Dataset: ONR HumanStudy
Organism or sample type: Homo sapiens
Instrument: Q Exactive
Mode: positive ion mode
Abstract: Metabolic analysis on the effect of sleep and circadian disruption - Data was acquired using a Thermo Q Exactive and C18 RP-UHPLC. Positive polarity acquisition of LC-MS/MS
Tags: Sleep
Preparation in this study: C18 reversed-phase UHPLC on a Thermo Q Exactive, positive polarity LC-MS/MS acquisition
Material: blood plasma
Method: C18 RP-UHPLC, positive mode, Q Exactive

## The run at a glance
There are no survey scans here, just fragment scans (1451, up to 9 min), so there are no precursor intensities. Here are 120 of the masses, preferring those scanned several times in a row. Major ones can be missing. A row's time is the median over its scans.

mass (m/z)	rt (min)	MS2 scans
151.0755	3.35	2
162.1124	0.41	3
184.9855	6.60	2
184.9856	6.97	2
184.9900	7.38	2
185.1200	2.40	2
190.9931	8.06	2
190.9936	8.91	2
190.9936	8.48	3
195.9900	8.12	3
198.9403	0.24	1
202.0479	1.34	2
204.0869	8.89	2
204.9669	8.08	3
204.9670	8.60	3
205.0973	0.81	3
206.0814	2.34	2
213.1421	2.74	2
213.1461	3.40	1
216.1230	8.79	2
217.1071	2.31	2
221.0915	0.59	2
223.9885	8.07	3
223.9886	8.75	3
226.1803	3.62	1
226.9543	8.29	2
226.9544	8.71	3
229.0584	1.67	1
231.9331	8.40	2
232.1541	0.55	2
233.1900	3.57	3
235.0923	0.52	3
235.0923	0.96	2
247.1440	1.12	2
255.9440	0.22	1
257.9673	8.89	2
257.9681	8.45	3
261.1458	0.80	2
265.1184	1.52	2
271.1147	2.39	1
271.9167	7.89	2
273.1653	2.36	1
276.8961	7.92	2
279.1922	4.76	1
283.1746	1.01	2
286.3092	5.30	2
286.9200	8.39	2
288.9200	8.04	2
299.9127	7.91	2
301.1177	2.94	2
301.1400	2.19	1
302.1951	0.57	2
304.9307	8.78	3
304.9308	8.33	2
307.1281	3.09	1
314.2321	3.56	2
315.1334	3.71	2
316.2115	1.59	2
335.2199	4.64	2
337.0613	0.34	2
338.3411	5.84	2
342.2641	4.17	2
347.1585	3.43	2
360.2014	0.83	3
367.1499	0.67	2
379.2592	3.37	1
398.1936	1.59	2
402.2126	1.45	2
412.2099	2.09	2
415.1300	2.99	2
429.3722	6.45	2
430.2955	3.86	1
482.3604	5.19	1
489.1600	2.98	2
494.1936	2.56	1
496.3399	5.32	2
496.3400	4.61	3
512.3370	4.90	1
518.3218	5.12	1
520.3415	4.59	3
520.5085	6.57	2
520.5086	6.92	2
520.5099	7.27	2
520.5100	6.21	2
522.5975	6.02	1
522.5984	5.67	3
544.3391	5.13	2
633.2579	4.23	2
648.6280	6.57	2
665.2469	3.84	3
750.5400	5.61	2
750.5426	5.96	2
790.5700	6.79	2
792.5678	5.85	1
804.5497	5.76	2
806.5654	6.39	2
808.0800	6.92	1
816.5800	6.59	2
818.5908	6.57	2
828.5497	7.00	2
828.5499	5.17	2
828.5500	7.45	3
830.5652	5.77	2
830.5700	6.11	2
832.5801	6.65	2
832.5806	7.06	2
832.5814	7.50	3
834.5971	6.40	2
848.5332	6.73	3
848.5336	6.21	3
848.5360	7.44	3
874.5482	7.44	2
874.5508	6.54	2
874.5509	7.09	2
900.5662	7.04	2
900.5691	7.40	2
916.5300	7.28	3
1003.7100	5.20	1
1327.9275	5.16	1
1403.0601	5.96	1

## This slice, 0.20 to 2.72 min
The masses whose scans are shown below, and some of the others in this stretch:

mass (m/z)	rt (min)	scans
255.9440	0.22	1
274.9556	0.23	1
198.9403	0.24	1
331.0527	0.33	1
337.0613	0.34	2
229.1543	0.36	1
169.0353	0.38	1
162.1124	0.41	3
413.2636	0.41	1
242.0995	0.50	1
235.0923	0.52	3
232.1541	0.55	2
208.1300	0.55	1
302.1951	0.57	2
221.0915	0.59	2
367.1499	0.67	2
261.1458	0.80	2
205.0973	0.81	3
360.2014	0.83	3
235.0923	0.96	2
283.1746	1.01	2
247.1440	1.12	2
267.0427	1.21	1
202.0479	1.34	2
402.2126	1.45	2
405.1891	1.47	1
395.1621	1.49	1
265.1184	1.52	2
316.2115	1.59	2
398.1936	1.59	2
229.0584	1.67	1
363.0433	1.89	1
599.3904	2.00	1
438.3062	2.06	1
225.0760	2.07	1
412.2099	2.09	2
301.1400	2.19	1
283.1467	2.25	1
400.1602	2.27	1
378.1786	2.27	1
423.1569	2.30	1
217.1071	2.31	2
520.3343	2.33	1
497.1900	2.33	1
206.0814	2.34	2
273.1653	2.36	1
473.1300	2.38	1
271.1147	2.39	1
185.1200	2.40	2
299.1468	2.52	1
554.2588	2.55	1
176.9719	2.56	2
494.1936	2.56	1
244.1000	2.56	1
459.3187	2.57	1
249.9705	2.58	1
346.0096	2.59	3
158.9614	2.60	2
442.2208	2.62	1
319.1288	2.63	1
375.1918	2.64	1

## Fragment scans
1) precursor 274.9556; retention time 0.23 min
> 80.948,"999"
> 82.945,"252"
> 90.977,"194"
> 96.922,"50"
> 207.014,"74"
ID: Likely inorganic or metal-containing ion. Estimated probability 0.65.

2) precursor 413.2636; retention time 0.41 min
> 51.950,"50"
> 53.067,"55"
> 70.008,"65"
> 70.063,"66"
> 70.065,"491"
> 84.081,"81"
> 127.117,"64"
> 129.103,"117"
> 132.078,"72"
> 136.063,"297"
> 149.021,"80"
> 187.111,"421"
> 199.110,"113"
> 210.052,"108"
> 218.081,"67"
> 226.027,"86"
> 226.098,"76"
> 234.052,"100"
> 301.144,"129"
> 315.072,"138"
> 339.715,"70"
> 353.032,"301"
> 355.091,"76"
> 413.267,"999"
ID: Small ions: 84.081 C5H10N+, 70.065 C4H8N+. Commonly read as 84.081 (lysine or pipecolate immonium), 70.065 (proline immonium), though other structures fit.

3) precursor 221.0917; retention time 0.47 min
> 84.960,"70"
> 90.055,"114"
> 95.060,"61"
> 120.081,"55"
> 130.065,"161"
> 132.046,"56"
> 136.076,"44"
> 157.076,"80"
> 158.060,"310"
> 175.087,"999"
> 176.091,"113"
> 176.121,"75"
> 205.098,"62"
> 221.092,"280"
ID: Likely formula C11H12N2O3 ([M+H]+, ion C11H13N2O3+). Estimated probability 0.95.
Possible structures for C11H12N2O3 [M+H]+ (probability): Oxindolylalanine, NC(CC1C(=O)Nc2ccccc21)C(=O)O: 52%; 2-(3-amino-2-oxo-3,4-dihydro-1H-quinolin-4-yl)acetic acid, NC1C(=O)Nc2ccccc2C1CC(=O)O: 4%; other: 44%
Peak assignments: m/z 90.055 C3H8NO2+; m/z 95.060 C5H7N2+; m/z 120.081 C8H10N+; m/z 130.065 C9H8N+ (loss of C2H5NO3); m/z 136.076 C8H10NO+ (loss of C3H3NO2); m/z 157.076 C10H9N2+ (loss of CH2O2 + H2O); m/z 158.060 C10H8NO+ (loss of CH5NO2); m/z 175.087 C10H11N2O+ (loss of CH2O2); m/z 221.092 C11H13N2O3+ precursor

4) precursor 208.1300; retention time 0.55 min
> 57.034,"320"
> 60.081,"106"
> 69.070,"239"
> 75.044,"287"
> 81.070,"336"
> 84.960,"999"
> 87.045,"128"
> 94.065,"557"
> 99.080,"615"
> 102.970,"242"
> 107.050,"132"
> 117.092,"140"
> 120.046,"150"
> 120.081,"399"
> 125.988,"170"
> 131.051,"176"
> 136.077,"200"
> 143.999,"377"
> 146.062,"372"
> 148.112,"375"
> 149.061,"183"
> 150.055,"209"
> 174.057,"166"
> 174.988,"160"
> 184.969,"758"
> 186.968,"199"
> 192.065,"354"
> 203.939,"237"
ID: Small ions: 87.045 C4H7O2+, 81.070 C6H9+, 75.044 C3H7O2+, 69.070 C5H9+, 60.081 C3H10N+, 57.034 C3H5O+.

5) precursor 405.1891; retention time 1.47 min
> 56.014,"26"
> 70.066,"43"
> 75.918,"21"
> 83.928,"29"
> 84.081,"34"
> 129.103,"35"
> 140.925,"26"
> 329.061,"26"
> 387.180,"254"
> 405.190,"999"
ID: Formula only (level 4): C21H23F3N4O, [M+H]+.
Peak assignments: m/z 56.014 C2H2NO+; m/z 70.066 C4H8N+; m/z 84.081 C5H10N+; m/z 129.103 C6H13N2O+; m/z 387.180 C21H22F3N4+ (loss of H2O); m/z 405.190 C21H24F3N4O+ precursor

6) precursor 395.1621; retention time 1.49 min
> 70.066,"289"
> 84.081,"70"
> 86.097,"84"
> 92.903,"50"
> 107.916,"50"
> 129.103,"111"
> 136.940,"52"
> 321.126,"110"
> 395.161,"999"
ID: Small ions: 86.097 C5H12N+, 84.081 C5H10N+, 70.066 C4H8N+. Commonly read as 86.097 (leucine or isoleucine immonium), 84.081 (lysine or pipecolate immonium), 70.066 (proline immonium), though other structures fit.

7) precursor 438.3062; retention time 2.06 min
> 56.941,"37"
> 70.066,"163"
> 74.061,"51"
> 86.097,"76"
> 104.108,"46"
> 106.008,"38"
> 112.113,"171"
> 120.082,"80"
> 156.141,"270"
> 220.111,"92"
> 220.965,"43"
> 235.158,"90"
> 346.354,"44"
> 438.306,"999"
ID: Small ions: 104.108 C5H14NO+, 86.097 C5H12N+, 74.061 C3H8NO+, 70.066 C4H8N+. Commonly read as 104.108 (choline), 86.097 (leucine or isoleucine immonium), 70.066 (proline immonium), though other structures fit.

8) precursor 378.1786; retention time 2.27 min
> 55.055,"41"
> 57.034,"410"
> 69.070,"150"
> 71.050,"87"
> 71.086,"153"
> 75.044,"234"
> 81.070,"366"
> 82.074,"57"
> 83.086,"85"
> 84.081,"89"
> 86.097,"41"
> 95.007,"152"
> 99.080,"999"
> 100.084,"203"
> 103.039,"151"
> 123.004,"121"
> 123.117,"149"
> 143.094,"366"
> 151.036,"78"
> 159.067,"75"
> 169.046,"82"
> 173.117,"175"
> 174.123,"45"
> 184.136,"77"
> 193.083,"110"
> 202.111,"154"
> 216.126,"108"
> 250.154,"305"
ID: Mass differences fit C6H10O5 to 216.126. Small ions: 123.117 C9H15+, 103.039 C4H7O3+, 84.081 C5H10N+, 83.086 C6H11+, 81.070 C6H9+, 75.044 C3H7O2+, 71.086 C5H11+, 71.050 C4H7O+, 69.070 C5H9+, 57.034 C3H5O+.

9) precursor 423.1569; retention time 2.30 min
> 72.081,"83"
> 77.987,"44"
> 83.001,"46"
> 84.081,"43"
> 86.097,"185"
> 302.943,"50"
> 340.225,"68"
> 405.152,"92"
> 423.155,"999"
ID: Small ions: 86.097 C5H12N+, 84.081 C5H10N+, 72.081 C4H10N+. Commonly read as 86.097 (leucine or isoleucine immonium), 84.081 (lysine or pipecolate immonium), though other structures fit.

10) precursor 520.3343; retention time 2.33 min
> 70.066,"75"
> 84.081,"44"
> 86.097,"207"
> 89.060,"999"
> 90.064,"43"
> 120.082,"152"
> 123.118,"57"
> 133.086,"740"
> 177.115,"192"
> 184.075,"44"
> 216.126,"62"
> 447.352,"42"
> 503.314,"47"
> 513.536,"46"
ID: The ion is C22H50NO12+. Estimated probability 0.96. Likely class: Organooxygen compounds.
Peak assignments: m/z 89.060 C4H9O2+; m/z 123.118 C9H15+; m/z 133.086 C6H13O3+; m/z 177.115 C11H15NO+•; m/z 184.075 C12H10NO+

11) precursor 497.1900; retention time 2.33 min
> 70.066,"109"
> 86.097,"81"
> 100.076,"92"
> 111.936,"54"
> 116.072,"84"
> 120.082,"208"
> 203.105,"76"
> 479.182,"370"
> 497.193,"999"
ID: Best ion formula, uncertain: C24H30N2NaO8+. Another ion of the same compound would help confirm this.

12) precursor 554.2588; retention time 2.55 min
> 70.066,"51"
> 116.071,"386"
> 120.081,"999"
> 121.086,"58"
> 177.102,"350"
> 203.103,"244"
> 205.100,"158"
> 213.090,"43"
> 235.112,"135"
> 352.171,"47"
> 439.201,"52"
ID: Likely formula C28H35N5O7 ([M+H]+, ion C28H36N5O7+). Estimated probability 0.85. Likely class: Polypeptides.
Possible structures for C28H35N5O7 [M+H]+ (probability): NCC(=O)NC(Cc1ccccc1)C(=O)NC(Cc1ccccc1)C(=O)NC(CO)C(=O)N1CCCC1C(=O)O (in silico): 4%; NCC(=O)NC(Cc1ccccc1)C(=O)NC(CO)C(=O)NC(Cc1ccccc1)C(=O)N1CCCC1C(=O)O (in silico): 3%; NC(Cc1ccccc1)C(=O)NC(CO)C(=O)NC(Cc1ccccc1)C(=O)NCC(=O)N1CCCC1C(=O)O (in silico): 3%; other: 90%
Peak assignments: m/z 70.066 C4H8N+; m/z 116.071 C5H10NO2+; m/z 120.081 C8H10N+; m/z 177.102 C10H13N2O+; m/z 203.103 C8H15N2O4+; m/z 205.100 C16H13+; m/z 235.112 C17H15O+; m/z 352.171 C25H22NO+

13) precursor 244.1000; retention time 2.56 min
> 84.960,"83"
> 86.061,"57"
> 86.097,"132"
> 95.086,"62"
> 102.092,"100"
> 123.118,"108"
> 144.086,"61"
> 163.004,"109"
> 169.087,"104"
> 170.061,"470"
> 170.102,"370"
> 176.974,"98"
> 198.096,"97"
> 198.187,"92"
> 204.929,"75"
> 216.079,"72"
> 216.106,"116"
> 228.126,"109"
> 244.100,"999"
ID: Small ions: 169.087 C9H13O3+, 102.092 C5H12NO+, 95.086 C7H11+, 86.097 C5H12N+, 86.061 C4H8NO+. Commonly read as 86.097 (leucine or isoleucine immonium), though other structures fit.

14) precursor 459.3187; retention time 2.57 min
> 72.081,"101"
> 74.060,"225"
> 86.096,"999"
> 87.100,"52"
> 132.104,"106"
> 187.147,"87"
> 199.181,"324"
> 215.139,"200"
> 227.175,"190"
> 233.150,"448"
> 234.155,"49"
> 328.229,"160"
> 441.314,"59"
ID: Likely formula C22H42N4O6 ([M+H]+, ion C22H43N4O6+). Estimated probability 0.99. Likely class: Polypeptides.
Peak assignments: m/z 72.081 C4H10N+; m/z 74.060 C3H8NO+; m/z 86.096 C5H12N+; m/z 199.181 C11H23N2O+; m/z 215.139 C10H19N2O3+; m/z 227.175 C12H23N2O2+; m/z 233.150 C10H21N2O4+; m/z 328.229 C21H30NO2+

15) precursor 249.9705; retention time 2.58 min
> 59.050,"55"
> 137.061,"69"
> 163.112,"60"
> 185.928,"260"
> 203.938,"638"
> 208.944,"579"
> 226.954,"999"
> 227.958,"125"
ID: Likely inorganic or metal-containing ion. Estimated probability 0.80.

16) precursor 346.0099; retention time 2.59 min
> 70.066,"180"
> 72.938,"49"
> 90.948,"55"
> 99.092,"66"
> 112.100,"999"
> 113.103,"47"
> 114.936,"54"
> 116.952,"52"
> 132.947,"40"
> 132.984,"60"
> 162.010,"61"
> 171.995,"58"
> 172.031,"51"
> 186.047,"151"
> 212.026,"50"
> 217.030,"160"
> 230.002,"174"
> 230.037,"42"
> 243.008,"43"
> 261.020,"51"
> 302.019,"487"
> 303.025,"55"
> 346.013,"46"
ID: Reads as iron adduct ion (FeC10H14N2O8+). This scan alone may not settle the call. Estimated probability 0.67.

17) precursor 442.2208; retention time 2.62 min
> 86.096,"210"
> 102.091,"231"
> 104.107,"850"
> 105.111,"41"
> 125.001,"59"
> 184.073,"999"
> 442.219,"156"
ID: A weak lead: LPC 10:1;O2, C18H36NO9P, [M+H]+. Estimated probability 0.58.
Peak assignments: m/z 86.096 C5H12N+; m/z 102.091 C5H12NO+; m/z 104.107 C5H14NO+; m/z 125.001 C2H6O4P+; m/z 184.073 C5H15NO4P+; m/z 442.219 C18H37NO9P+ precursor

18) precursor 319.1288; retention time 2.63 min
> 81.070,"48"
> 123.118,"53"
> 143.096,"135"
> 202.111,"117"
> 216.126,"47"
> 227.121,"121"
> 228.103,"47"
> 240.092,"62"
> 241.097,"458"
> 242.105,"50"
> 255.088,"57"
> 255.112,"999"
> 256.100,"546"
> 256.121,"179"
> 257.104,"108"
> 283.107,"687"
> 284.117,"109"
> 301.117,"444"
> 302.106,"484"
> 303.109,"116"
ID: Likely formula C16H18N2O5 ([M+H]+, ion C16H19N2O5+). Estimated probability 0.88.
Possible structures for C16H18N2O5 [M+H]+ (probability): C=CC1=C(C)C(=O)NC1=CC1(O)NC(=O)C(CCC(=O)O)=C1C: 16%; C=CC1=C(C)C(=O)NC1(O)C=C1NC(=O)C(CCC(=O)O)=C1C: 15%; C=CC1=C(C)C(O)(C=C2NC(=O)C(CCC(=O)O)=C2C)NC1=O: 12%; C=CC1=C(C)C(=CC2(O)NC(=O)C(CCC(=O)O)=C2C)NC1=O: 12%; other: 45%
Peak assignments: m/z 81.070 C6H9+; m/z 202.111 C12H14N2O+•; m/z 241.097 C14H13N2O2+ (loss of C2H6O3); m/z 255.112 C15H15N2O2+ (loss of CH2O2 + H2O); m/z 256.121 C15H16N2O2+•; m/z 283.107 C16H15N2O3+ (loss of 2 H2O); m/z 284.117 C16H16N2O3+•; m/z 301.117 C16H17N2O4+ (loss of H2O)

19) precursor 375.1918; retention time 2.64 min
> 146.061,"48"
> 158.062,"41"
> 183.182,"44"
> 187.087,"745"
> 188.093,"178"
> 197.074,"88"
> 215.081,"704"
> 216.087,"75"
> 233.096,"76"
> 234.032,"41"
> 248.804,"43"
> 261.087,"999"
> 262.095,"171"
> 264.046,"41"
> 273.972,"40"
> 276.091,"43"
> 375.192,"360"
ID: Best ion formula, uncertain: C20H27N2O5+. This scan alone may not settle the call. Estimated probability 0.84.
Possible structures for C20H26N2O5 [M+H]+ (probability): CC(C)CC1(C(=O)O)NC(c2ccccc2O)C2C(=O)N(C(C)C)C(=O)C21: 12%; other: 88%
Peak assignments: m/z 187.087 C11H11N2O+; m/z 215.081 C12H11N2O2+; m/z 233.096 C17H13O+; m/z 261.087 C13H13N2O4+; m/z 262.095 C13H14N2O4+•; m/z 375.192 C20H27N2O5+ precursor

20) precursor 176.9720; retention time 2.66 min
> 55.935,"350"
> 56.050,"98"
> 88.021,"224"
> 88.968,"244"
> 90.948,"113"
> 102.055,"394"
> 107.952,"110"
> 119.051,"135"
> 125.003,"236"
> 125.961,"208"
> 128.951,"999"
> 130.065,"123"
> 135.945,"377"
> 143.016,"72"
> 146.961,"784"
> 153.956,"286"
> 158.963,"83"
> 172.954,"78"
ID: Likely inorganic or metal-containing ion. Estimated probability 0.80.

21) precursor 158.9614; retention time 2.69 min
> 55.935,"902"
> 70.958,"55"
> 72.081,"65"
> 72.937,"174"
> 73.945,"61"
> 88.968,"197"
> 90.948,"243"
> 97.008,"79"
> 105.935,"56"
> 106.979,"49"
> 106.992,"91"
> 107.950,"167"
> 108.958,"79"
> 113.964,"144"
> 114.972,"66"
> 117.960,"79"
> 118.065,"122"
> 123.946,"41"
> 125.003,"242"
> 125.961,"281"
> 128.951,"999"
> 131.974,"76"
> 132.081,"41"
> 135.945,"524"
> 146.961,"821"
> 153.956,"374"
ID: Likely salt cluster ion. Estimated probability 0.80.

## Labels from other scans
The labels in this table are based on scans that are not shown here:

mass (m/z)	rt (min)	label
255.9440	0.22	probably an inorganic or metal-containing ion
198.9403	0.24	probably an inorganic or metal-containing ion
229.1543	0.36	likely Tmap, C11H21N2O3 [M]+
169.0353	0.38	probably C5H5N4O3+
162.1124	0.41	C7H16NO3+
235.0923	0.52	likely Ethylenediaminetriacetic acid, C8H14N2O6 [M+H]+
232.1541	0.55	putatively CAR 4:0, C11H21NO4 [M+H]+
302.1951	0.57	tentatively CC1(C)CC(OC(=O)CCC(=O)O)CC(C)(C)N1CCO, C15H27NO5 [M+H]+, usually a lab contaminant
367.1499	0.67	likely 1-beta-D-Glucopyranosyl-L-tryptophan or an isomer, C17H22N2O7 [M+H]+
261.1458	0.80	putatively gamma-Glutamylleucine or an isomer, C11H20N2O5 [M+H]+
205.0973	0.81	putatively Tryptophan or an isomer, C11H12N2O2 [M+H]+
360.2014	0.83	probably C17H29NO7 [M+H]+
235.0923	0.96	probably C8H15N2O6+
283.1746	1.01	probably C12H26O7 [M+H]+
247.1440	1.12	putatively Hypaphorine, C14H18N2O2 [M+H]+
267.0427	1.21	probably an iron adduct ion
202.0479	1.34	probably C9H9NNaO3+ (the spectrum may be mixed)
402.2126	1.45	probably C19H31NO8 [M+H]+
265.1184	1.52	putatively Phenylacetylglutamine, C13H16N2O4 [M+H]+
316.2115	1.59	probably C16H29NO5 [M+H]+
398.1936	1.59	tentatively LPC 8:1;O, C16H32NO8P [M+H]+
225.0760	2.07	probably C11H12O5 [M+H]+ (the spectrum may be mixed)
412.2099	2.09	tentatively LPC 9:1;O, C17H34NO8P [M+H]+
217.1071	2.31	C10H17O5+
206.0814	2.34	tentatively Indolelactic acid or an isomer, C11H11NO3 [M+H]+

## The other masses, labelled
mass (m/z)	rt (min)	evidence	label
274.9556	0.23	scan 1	probably an inorganic or metal-containing ion
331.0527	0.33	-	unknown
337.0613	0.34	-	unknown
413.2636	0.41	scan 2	unknown
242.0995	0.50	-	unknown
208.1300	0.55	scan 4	unknown
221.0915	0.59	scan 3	probably C11H12N2O3 [M+H]+
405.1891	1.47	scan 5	probably C21H23F3N4O [M+H]+
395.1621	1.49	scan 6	unknown
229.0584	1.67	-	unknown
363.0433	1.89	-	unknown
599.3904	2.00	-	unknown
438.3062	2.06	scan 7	unknown
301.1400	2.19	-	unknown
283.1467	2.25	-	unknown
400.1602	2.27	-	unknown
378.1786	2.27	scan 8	unknown
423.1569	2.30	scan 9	unknown
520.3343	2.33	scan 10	C22H50NO12+
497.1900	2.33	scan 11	tentatively C24H30N2NaO8+
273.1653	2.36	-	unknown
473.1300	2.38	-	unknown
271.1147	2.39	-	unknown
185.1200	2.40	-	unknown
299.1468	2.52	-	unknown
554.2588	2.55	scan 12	probably C28H35N5O7 [M+H]+
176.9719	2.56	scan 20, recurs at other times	probably an inorganic or metal-containing ion (perhaps background, or a peak's tail)
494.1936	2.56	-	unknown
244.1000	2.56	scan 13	unknown
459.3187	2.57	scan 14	probably C22H42N4O6 [M+H]+
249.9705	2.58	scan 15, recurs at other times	probably an inorganic or metal-containing ion (perhaps background, or a peak's tail)
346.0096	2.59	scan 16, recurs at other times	probably an iron adduct ion (perhaps background, or a peak's tail)
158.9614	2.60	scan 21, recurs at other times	probably a salt cluster ion (perhaps background, or a peak's tail)
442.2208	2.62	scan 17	tentatively LPC 10:1;O2, C18H36NO9P [M+H]+
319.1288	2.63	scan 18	probably C16H18N2O5 [M+H]+
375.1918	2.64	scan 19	tentatively C20H27N2O5+